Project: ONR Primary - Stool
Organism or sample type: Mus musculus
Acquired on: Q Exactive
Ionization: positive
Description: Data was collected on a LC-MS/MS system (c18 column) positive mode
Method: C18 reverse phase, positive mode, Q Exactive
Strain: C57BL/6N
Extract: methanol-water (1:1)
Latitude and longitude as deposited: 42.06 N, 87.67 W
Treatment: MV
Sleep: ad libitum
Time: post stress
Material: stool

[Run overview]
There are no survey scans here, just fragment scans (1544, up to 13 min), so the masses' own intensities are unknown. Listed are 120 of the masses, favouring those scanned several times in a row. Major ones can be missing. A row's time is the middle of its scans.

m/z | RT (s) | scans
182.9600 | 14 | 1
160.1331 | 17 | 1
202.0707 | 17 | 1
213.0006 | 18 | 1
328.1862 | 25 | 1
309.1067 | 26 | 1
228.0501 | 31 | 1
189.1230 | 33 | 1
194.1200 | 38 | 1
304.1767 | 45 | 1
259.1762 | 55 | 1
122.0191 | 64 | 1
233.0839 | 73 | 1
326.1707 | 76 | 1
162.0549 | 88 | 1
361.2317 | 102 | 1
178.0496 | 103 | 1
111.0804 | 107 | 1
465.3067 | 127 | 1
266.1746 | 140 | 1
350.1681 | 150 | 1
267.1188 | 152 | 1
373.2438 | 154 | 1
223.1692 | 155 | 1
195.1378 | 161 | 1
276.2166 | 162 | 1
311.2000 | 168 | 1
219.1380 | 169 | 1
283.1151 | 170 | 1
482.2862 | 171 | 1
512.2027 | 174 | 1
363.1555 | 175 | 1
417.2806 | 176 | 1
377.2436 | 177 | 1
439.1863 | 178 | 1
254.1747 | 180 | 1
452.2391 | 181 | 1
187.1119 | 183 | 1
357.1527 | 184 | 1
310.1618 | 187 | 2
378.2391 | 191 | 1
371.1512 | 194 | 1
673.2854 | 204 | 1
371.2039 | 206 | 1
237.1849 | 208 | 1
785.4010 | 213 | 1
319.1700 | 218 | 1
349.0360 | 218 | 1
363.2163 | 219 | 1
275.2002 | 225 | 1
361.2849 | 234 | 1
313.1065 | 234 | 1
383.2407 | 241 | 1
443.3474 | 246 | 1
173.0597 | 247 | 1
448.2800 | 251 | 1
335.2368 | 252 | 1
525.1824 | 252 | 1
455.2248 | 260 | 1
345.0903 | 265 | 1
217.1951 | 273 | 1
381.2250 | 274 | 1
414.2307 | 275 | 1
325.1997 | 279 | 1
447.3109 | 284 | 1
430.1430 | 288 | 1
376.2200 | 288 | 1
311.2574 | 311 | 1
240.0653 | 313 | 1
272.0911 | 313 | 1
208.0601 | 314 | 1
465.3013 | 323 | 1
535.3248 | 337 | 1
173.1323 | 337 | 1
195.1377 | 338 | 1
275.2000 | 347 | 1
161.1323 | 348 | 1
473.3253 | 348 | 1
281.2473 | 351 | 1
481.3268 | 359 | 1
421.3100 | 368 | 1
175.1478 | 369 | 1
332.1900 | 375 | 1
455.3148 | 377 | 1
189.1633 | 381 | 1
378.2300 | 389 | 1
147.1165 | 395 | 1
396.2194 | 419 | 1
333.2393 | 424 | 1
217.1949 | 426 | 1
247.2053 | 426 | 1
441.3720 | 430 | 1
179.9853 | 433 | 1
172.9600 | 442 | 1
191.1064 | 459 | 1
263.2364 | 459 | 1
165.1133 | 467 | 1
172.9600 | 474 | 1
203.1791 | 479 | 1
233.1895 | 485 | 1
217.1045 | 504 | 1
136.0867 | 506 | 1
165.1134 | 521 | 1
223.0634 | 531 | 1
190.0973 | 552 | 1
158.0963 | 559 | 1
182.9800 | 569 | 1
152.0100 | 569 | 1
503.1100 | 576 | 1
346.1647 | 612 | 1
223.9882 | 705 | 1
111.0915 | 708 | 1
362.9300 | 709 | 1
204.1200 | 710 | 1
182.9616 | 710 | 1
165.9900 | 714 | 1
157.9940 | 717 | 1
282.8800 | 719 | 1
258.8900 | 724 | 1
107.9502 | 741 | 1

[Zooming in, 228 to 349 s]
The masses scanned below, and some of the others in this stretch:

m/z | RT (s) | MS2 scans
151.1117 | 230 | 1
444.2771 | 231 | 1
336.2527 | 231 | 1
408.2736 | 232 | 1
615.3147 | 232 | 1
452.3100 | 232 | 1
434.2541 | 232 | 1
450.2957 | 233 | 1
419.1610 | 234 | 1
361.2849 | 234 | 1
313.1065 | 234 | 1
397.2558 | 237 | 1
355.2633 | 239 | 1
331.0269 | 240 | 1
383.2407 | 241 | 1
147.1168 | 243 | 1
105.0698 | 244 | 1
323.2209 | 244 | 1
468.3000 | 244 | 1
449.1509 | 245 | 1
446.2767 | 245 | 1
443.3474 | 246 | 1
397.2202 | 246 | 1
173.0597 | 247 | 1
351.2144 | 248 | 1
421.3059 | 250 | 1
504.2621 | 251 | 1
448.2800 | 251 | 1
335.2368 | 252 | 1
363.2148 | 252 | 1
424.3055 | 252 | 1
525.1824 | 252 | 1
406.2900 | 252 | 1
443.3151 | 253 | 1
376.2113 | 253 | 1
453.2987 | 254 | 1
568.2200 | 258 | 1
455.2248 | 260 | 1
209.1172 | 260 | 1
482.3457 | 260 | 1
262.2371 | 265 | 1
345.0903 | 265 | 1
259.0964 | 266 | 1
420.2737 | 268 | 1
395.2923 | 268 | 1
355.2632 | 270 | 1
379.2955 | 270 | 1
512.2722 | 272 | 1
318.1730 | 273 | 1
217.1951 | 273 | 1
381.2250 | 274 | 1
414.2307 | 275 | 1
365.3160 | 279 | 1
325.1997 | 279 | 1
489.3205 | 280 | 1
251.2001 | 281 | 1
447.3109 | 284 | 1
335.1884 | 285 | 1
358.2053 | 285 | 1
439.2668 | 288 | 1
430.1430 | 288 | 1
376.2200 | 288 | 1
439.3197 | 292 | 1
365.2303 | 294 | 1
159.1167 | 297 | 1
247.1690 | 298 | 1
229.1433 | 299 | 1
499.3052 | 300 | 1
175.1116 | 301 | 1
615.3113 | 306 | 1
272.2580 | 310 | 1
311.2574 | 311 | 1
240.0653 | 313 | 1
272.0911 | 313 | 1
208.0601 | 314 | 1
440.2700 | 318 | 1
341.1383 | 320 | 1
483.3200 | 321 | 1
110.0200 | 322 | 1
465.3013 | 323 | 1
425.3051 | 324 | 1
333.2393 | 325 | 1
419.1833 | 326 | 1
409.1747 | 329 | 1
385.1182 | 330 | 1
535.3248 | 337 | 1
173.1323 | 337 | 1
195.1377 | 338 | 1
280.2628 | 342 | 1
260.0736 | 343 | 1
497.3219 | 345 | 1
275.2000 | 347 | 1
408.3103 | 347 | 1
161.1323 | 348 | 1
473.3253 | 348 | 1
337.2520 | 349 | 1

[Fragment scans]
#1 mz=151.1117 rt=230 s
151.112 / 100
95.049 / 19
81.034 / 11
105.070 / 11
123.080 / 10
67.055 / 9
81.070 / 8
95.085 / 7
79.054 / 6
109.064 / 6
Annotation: The ion is C10H15O+. Estimated probability 1.00.
Candidates for C10H16O2 [M+H-H2O]+, with the chance of each:
  0.05 (5-pentylfuran-2-yl)methanol, CCCCCc1ccc(CO)o1
  0.05 Jasmine lactone, CCC=CCC1CCCC(=O)O1
  0.03 4,5-Epoxy-(E)-2-decenal, CCCCCC1OC1C=CC=O
  0.87 not listed
Peaks:
  67.055 C5H7+ loss of C5H8O
  79.054 C6H7+ loss of C4H8O
  81.034 C5H5O+ loss of C5H10
  81.070 C6H9+ loss of C4H6O
  95.049 C6H7O+ loss of C4H8
  95.085 C7H11+ loss of C3H4O
  105.070 C8H9+ loss of C2H6O
  109.064 C7H9O+ loss of C3H6
  123.080 C8H11O+ loss of C2H4
  151.112 precursor

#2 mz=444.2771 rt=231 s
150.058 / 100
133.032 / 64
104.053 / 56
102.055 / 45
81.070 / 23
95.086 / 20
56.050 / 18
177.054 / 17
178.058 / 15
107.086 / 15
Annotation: Formula candidates: C23H42NO5S+ 0.69. Assuming C23H42NO5S+: assigned ions: 177.054 C10H9O3+, 150.058 C5H12NO2S+, 133.032 C5H9O2S+, 107.086 C8H11+, 104.053 C4H10NS+, 102.055 C4H8NO2+, 95.086 C7H11+, 81.070 C6H9+, 56.050 C3H6N+. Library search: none.

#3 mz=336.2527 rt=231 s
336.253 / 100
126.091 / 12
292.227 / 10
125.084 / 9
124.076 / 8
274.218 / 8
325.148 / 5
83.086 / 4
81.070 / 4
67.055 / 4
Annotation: Likely formula C20H33NO3 ([M+H]+, ion C20H34NO3+). Estimated probability 0.78.
Peaks:
  67.055 C5H7+
  81.070 C6H9+
  83.086 C6H11+
  124.076 C7H10NO+
  126.091 C7H12NO+
  292.227 C18H30NO2+ loss of C2H4O
  336.253 precursor

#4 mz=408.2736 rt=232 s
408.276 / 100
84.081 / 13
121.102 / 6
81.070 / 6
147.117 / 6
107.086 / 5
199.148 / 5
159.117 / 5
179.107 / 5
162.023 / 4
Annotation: Ion formula probably C23H38NO5+. Estimated probability 0.82.
Peaks:
  81.070 C6H9+
  84.081 C5H10N+
  107.086 C8H11+
  121.102 C9H13+
  147.117 C11H15+
  159.117 C12H15+
  179.107 C11H15O2+
  199.148 C15H19+
  408.276 precursor

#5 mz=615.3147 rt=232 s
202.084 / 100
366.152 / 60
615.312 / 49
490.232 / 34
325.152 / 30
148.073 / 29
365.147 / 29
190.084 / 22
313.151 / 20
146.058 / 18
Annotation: Tentatively Urobilinogen, CCC1=C(C)C(Cc2[nH]c(Cc3[nH]c(CC4NC(=O)C(C)=C4CC)c(C)c3CCC(=O)O)c(CCC(=O)O)c2C)NC1=O (C33H44N4O6, [M+Na]+). Estimated probability 0.61. Class: Tetrapyrroles and derivatives.
Candidates for C33H44N4O6 [M+Na]+, with the chance of each:
  0.61 Urobilinogen, CCC1=C(C)C(Cc2[nH]c(Cc3[nH]c(CC4NC(=O)C(C)=C4CC)c(C)c3CCC(=O)O)c(CCC(=O)O)c2C)NC1=O
  0.04 CCC1=C(C)C(Cc2[nH]c(Cc3[nH]c(CC4NC(=O)C(CC)=C4C)c(C)c3CCC(=O)O)c(CCC(=O)O)c2C)NC1=O
  0.35 not listed
Peaks:
  146.058 C7H9NNaO+
  148.073 C7H11NNaO+
  190.084 C9H13NNaO2+
  202.084 C10H13NNaO2+
  365.147 C19H22N2NaO4+
  615.312 precursor

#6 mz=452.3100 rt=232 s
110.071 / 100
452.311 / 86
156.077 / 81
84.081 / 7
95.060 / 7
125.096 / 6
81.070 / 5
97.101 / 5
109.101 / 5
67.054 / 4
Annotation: By mass alone: 156.077 C6H10N3O2+, 125.096 C8H13O+, 110.071 C5H8N3+, 95.060 C5H7N2+, 84.081 C5H10N+, 81.070 C6H9+. No confident formula. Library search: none.

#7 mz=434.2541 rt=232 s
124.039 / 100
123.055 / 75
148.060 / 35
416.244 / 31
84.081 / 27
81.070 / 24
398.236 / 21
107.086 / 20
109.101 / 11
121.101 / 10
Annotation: Mass differences fit H2O to 416.244. By mass alone: 124.039 C6H6NO2+, 123.055 C6H7N2O+, 121.101 C9H13+, 109.101 C8H13+, 107.086 C8H11+, 84.081 C5H10N+, 81.070 C6H9+. Formula candidates: C17H36N7O4S+ 0.15. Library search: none.

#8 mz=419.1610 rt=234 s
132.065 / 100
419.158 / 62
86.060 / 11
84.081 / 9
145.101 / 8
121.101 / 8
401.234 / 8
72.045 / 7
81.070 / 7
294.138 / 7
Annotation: By mass alone: 145.101 C11H13+, 132.065 C5H10NO3+, 121.101 C9H13+, 86.060 C4H8NO+, 84.081 C5H10N+, 81.070 C6H9+, 72.045 C3H6NO+. No confident formula. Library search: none.

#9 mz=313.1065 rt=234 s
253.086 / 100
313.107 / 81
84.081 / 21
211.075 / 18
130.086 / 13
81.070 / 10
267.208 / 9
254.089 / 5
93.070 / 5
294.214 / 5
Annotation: Mass differences fit C2H4O2 to 253.086. By mass alone: 130.086 C6H12NO2+, 84.081 C5H10N+, 81.070 C6H9+. Formula candidates: C10H21N2O7S+ 0.17. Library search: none.

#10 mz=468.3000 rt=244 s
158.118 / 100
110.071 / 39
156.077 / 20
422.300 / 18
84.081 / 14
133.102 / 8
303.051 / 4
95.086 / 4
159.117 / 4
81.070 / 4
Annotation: By mass alone: 158.118 C8H16NO2+, 156.077 C6H10N3O2+, 133.102 C10H13+, 110.071 C5H8N3+, 84.081 C5H10N+. No confident formula. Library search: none.

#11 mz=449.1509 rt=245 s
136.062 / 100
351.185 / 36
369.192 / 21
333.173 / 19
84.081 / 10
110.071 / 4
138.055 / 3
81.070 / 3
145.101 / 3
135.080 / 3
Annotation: By mass alone: 136.062 C5H6N5+, 84.081 C5H10N+. No confident formula. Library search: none.

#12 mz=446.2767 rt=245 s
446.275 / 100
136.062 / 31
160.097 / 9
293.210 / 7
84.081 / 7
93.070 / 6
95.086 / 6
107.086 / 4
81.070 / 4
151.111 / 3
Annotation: By mass alone: 160.097 C7H14NO3+, 136.062 C5H6N5+, 107.086 C8H11+, 95.086 C7H11+, 93.070 C7H9+, 84.081 C5H10N+, 81.070 C6H9+. No confident formula. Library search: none.

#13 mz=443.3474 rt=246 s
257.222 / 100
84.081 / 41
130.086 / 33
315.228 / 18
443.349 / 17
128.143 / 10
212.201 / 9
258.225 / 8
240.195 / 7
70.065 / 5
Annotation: Likely formula C24H46N2O5 ([M+H]+, ion C24H47N2O5+). Estimated probability 0.74. Class: Carboxylic acids and derivatives. This scan alone may not settle the call.
Peaks:
  70.065 C4H8N+
  84.081 C5H10N+
  128.143 C8H18N+
  130.086 C6H12NO2+
  212.201 C13H26NO+
  240.195 C14H26NO2+
  257.222 C14H29N2O2+
  315.228 C16H31N2O4+
  443.349 precursor

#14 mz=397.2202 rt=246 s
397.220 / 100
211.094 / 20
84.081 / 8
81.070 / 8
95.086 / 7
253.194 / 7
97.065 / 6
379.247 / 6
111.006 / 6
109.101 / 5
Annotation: By mass alone: 109.101 C8H13+, 97.065 C6H9O+, 95.086 C7H11+, 84.081 C5H10N+, 81.070 C6H9+. No confident formula. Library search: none.

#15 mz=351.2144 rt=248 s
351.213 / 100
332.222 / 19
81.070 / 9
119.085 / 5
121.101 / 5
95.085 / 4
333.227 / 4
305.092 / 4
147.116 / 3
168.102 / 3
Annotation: By mass alone: 147.116 C11H15+, 121.101 C9H13+, 119.085 C9H11+, 95.085 C7H11+, 81.070 C6H9+. No confident formula. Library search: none.

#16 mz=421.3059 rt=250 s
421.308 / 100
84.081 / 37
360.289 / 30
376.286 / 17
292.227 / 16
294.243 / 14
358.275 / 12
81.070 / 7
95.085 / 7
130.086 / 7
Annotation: Ion formula probably C24H41N2O4+. Estimated probability 0.78.
Peaks:
  81.070 C6H9+
  84.081 C5H10N+
  95.085 C7H11+
  130.086 C6H12NO2+
  292.227 C18H30NO2+
  294.243 C18H32NO2+
  358.275 C23H36NO2+ loss of CH5NO2
  360.289 C23H38NO2+ loss of CH3NO2
  376.286 C23H38NO3+ loss of CH3NO
  421.308 precursor

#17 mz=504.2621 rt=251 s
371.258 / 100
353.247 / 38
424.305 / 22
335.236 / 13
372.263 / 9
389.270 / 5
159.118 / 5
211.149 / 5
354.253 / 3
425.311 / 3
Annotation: Ion formula probably C24H42NO8S+.

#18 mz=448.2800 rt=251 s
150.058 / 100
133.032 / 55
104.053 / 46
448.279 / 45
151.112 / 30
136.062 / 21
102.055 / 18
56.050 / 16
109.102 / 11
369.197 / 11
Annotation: By mass alone: 151.112 C10H15O+, 136.062 C5H6N5+, 109.102 C8H13+, 102.055 C4H8NO2+, 56.050 C3H6N+. No confident formula. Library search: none.

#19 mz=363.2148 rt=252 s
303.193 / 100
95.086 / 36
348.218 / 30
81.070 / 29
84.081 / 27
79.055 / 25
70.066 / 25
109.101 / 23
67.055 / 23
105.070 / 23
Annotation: By mass alone: 109.101 C8H13+, 105.070 C8H9+, 95.086 C7H11+, 84.081 C5H10N+, 81.070 C6H9+, 79.055 C6H7+, 70.066 C4H8N+, 67.055 C5H7+. No confident formula. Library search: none.

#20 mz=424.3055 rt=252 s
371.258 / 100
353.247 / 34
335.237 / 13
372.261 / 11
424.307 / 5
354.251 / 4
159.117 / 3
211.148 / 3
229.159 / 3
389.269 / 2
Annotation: Likely 3-Dehydrocholic acid, CC(CCC(=O)O)C1CCC2C3C(O)CC4CC(=O)CCC4(C)C3CC(O)C12C or a close isomer (C24H38O5, [M+NH4]+). Estimated probability 0.88.
Candidates for C24H38O5 [M+NH4]+, with the chance of each:
  0.39 3-Dehydrocholic acid, CC(CCC(=O)O)C1CCC2C3C(O)CC4CC(=O)CCC4(C)C3CC(O)C12C
  0.61 not listed
Peaks:
  335.237 C24H31O+
  353.247 C24H33O2+
  371.258 C24H35O3+ loss of 2 H2O + NH3
  424.307 precursor

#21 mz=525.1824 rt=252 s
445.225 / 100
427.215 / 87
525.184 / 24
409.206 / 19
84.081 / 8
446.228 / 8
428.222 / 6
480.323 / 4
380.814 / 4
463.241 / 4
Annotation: Mass differences fit SO3 to 445.225. By mass alone: 84.081 C5H10N+. No confident formula. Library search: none.

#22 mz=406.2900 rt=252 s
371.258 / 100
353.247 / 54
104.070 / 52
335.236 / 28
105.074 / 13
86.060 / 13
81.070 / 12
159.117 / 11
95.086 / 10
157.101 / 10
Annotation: By mass alone: 159.117 C12H15+, 157.101 C12H13+, 104.070 C4H10NO2+, 95.086 C7H11+, 86.060 C4H8NO+, 81.070 C6H9+. No confident formula. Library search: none.

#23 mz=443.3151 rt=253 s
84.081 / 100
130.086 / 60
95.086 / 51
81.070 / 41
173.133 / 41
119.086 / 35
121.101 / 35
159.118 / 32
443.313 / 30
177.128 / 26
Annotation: By mass alone: 173.133 C13H17+, 130.086 C6H12NO2+, 121.101 C9H13+, 119.086 C9H11+, 95.086 C7H11+, 84.081 C5H10N+, 81.070 C6H9+. No confident formula. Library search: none.

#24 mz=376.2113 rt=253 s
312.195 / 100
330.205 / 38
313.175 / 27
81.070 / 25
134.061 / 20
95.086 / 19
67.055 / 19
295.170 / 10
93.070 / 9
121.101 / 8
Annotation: Ion formula probably C21H30NO5+. Estimated probability 0.79.
Peaks:
  67.055 C5H7+
  81.070 C6H9+
  93.070 C7H9+
  95.086 C7H11+
  121.101 C9H13+
  134.061 C8H8NO+
  295.170 C20H23O2+
  312.195 C20H26NO2+ loss of CH2O2 + H2O
  330.205 C20H28NO3+ loss of CH2O2

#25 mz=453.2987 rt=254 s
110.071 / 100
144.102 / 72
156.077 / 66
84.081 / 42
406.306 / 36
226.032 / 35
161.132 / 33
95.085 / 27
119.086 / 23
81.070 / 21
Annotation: By mass alone: 161.132 C12H17+, 144.102 C7H14NO2+, 119.086 C9H11+, 110.071 C5H8N3+, 95.085 C7H11+, 84.081 C5H10N+, 81.070 C6H9+. No confident formula. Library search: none.

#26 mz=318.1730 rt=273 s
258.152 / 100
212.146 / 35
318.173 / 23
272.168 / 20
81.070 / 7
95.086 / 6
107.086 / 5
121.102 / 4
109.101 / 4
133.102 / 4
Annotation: Likely formula C15H27NO4S ([M+H]+, ion C15H28NO4S+). Estimated probability 0.81.
Peaks:
  81.070 C6H9+
  95.086 C7H11+
  107.086 C8H11+
  121.102 C9H13+
  212.146 C12H22NS+
  258.152 C13H24NO2S+ loss of C2H4O2
  272.168 C14H26NO2S+ loss of CH2O2
  318.173 precursor

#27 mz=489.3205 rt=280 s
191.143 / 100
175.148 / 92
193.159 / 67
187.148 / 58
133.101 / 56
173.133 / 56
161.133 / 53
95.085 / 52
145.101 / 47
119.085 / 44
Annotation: Likely formula C29H44O6 ([M+H]+, ion C29H45O6+). Estimated probability 0.92.
Candidates for C29H44O6 [M+H]+, with the chance of each:
  0.16 CC1(C)CCC2(C(=O)O)CCC3=C(CCC4C3(C)CCC3C4(C)CC(O)C(O)C3(C)C(=O)O)C2C1
  0.84 not listed
Peaks:
  95.085 C7H11+
  119.085 C9H11+
  133.101 C10H13+
  145.101 C11H13+
  161.133 C12H17+
  173.133 C13H17+
  175.148 C13H19+
  187.148 C14H19+
  191.143 C13H19O+
  193.159 C13H21O+

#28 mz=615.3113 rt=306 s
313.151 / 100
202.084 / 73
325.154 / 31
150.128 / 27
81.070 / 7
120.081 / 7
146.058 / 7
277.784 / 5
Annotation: [M+Na]+ of C33H44N4O6, probably Urobilinogen, CCC1=C(C)C(Cc2[nH]c(Cc3[nH]c(CC4NC(=O)C(C)=C4CC)c(C)c3CCC(=O)O)c(CCC(=O)O)c2C)NC1=O. Estimated probability 0.72. Class: Tetrapyrroles and derivatives.
Candidates for C33H44N4O6 [M+Na]+, with the chance of each:
  0.72 Urobilinogen, CCC1=C(C)C(Cc2[nH]c(Cc3[nH]c(CC4NC(=O)C(C)=C4CC)c(C)c3CCC(=O)O)c(CCC(=O)O)c2C)NC1=O
  0.08 CCC1=C(C)C(Cc2[nH]c(Cc3[nH]c(CC4NC(=O)C(CC)=C4C)c(C)c3CCC(=O)O)c(CCC(=O)O)c2C)NC1=O
  0.20 not listed
Peaks:
  81.070 C6H9+
  120.081 C8H10N+
  146.058 C7H9NNaO+
  150.128 C10H16N+
  202.084 C10H13NNaO2+
  325.154 C19H21N2O3+

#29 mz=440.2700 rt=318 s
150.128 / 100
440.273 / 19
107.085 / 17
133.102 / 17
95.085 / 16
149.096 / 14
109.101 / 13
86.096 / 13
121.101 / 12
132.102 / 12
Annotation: By mass alone: 150.128 C10H16N+, 149.096 C10H13O+, 133.102 C10H13+, 132.102 C6H14NO2+, 121.101 C9H13+, 109.101 C8H13+, 107.085 C8H11+, 95.085 C7H11+, 86.096 C5H12N+. No confident formula. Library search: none.

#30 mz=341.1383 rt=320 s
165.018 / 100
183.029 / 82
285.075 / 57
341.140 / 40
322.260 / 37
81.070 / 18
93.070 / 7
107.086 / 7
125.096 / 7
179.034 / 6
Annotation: The ion is C20H21O5+. Estimated probability 1.00. Class: Flavonoids.
Peaks:
  81.070 C6H9+
  93.070 C7H9+
  107.086 C8H11+
  125.096 C8H13O+
  165.018 C8H5O4+
  179.034 C9H7O4+
  183.029 C8H7O5+
  285.075 C16H13O5+ loss of C4H8
  341.140 precursor

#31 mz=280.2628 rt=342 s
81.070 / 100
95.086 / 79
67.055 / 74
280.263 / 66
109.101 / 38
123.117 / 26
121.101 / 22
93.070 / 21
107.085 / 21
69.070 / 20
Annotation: Tentatively the lipid SPB 18:2;O2 (C18H35NO2, [M+H-H2O]+). Estimated probability 0.61.
Peaks:
  67.055 C5H7+
  69.070 C5H9+
  81.070 C6H9+
  93.070 C7H9+
  95.086 C7H11+
  107.085 C8H11+
  109.101 C8H13+
  121.101 C9H13+
  123.117 C9H15+
  280.263 precursor

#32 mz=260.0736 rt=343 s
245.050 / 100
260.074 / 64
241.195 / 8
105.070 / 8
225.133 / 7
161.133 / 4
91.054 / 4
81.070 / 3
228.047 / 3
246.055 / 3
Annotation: Ion formula probably C14H14NO2S+. Estimated probability 0.53.
Peaks:
  105.070 C8H9+
  245.050 C13H11NO2S+•
  260.074 precursor

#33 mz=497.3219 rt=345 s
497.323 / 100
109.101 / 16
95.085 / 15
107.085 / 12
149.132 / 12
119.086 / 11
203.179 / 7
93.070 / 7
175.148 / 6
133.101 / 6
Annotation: Ion formula probably C29H46NaO5+. Another ion of the same compound would help confirm this. Estimated probability 0.58.
Peaks:
  93.070 C7H9+
  95.085 C7H11+
  107.085 C8H11+
  109.101 C8H13+
  119.086 C9H11+
  133.101 C10H13+
  149.132 C11H17+
  175.148 C13H19+
  203.179 C15H23+
  497.323 precursor

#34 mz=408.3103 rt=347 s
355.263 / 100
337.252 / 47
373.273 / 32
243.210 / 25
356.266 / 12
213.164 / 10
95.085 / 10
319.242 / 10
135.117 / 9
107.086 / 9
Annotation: [M+NH4]+ of C24H38O4; a weak lead is 7alpha-hydroxy-3-oxo-5beta-cholan-24-oate, CC(CCC(=O)O)C1CCC2C3C(O)CC4CC(=O)CCC4(C)C3CCC12C or something close to it. Estimated probability 0.67.
Peaks:
  95.085 C7H11+
  107.086 C8H11+
  135.117 C10H15+
  213.164 C16H21+
  243.210 C18H27+
  319.242 C24H31+
  337.252 C24H33O+
  355.263 C24H35O2+ loss of 2 H2O + NH3
  373.273 C24H37O3+ loss of H2O + NH3

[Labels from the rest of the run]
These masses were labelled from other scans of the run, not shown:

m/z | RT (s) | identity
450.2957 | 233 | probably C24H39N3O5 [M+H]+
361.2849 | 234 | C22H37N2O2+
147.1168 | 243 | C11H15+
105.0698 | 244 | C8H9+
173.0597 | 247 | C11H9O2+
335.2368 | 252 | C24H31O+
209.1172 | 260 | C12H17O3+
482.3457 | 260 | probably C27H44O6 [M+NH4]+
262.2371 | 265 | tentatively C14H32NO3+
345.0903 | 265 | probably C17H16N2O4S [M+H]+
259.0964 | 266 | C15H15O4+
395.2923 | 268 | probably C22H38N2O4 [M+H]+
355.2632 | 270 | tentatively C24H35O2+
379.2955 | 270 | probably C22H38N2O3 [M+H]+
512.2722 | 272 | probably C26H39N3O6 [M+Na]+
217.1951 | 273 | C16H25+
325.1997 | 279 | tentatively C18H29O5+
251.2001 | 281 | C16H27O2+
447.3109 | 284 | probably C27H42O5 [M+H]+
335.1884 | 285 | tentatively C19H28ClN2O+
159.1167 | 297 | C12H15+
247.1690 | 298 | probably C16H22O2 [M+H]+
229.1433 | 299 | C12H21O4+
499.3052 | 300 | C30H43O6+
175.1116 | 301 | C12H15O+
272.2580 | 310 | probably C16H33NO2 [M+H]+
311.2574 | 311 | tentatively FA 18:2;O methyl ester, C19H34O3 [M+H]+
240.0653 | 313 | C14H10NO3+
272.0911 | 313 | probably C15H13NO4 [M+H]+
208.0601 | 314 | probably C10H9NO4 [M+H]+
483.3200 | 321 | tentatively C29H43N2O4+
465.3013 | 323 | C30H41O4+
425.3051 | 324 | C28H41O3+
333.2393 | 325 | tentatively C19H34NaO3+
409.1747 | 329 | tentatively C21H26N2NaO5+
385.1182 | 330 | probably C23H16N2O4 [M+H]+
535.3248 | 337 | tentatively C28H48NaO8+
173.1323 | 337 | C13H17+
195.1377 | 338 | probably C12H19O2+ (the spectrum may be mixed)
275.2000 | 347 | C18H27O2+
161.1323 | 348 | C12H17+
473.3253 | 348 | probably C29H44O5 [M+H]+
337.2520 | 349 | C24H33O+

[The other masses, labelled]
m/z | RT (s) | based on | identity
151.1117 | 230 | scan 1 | C10H15O+
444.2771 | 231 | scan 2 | unassigned
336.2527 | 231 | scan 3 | probably C20H33NO3 [M+H]+
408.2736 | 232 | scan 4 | tentatively C23H38NO5+
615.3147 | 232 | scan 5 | tentatively Urobilinogen, C33H44N4O6 [M+Na]+
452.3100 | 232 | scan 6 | unassigned
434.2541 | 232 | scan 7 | unassigned
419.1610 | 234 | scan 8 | unassigned
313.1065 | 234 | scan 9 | unassigned
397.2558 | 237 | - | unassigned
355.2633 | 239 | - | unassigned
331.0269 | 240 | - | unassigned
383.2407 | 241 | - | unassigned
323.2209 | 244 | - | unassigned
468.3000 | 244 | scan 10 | unassigned
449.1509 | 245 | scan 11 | unassigned
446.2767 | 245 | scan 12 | unassigned
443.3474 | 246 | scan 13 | probably C24H46N2O5 [M+H]+
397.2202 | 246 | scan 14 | unassigned
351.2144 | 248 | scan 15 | unassigned
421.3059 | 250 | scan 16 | tentatively C24H41N2O4+
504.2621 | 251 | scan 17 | tentatively C24H42NO8S+
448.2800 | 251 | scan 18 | unassigned
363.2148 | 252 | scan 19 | unassigned
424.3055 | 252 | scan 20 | likely 3-Dehydrocholic acid or an isomer, C24H38O5 [M+NH4]+
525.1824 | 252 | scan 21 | unassigned
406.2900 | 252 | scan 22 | unassigned
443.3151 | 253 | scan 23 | unassigned
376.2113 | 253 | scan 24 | tentatively C21H30NO5+
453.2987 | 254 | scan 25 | unassigned
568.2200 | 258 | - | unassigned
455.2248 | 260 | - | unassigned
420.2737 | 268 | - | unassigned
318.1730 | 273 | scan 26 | probably C15H27NO4S [M+H]+
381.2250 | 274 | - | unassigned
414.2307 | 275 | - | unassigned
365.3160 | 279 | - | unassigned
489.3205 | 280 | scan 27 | probably C29H44O6 [M+H]+
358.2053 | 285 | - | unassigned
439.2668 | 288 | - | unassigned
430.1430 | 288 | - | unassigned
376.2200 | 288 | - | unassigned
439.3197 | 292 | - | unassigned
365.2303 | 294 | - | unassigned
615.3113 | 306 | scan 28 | likely Urobilinogen, C33H44N4O6 [M+Na]+
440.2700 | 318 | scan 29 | unassigned
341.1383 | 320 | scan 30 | C20H21O5+
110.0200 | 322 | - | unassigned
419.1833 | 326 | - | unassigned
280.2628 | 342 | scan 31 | tentatively SPB 18:2;O2, C18H35NO2 [M+H-H2O]+
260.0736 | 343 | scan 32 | tentatively C14H14NO2S+
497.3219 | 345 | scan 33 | tentatively C29H46NaO5+
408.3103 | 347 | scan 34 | tentatively 7alpha-hydroxy-3-oxo-5beta-cholan-24-oate or an isomer, C24H38O4 [M+NH4]+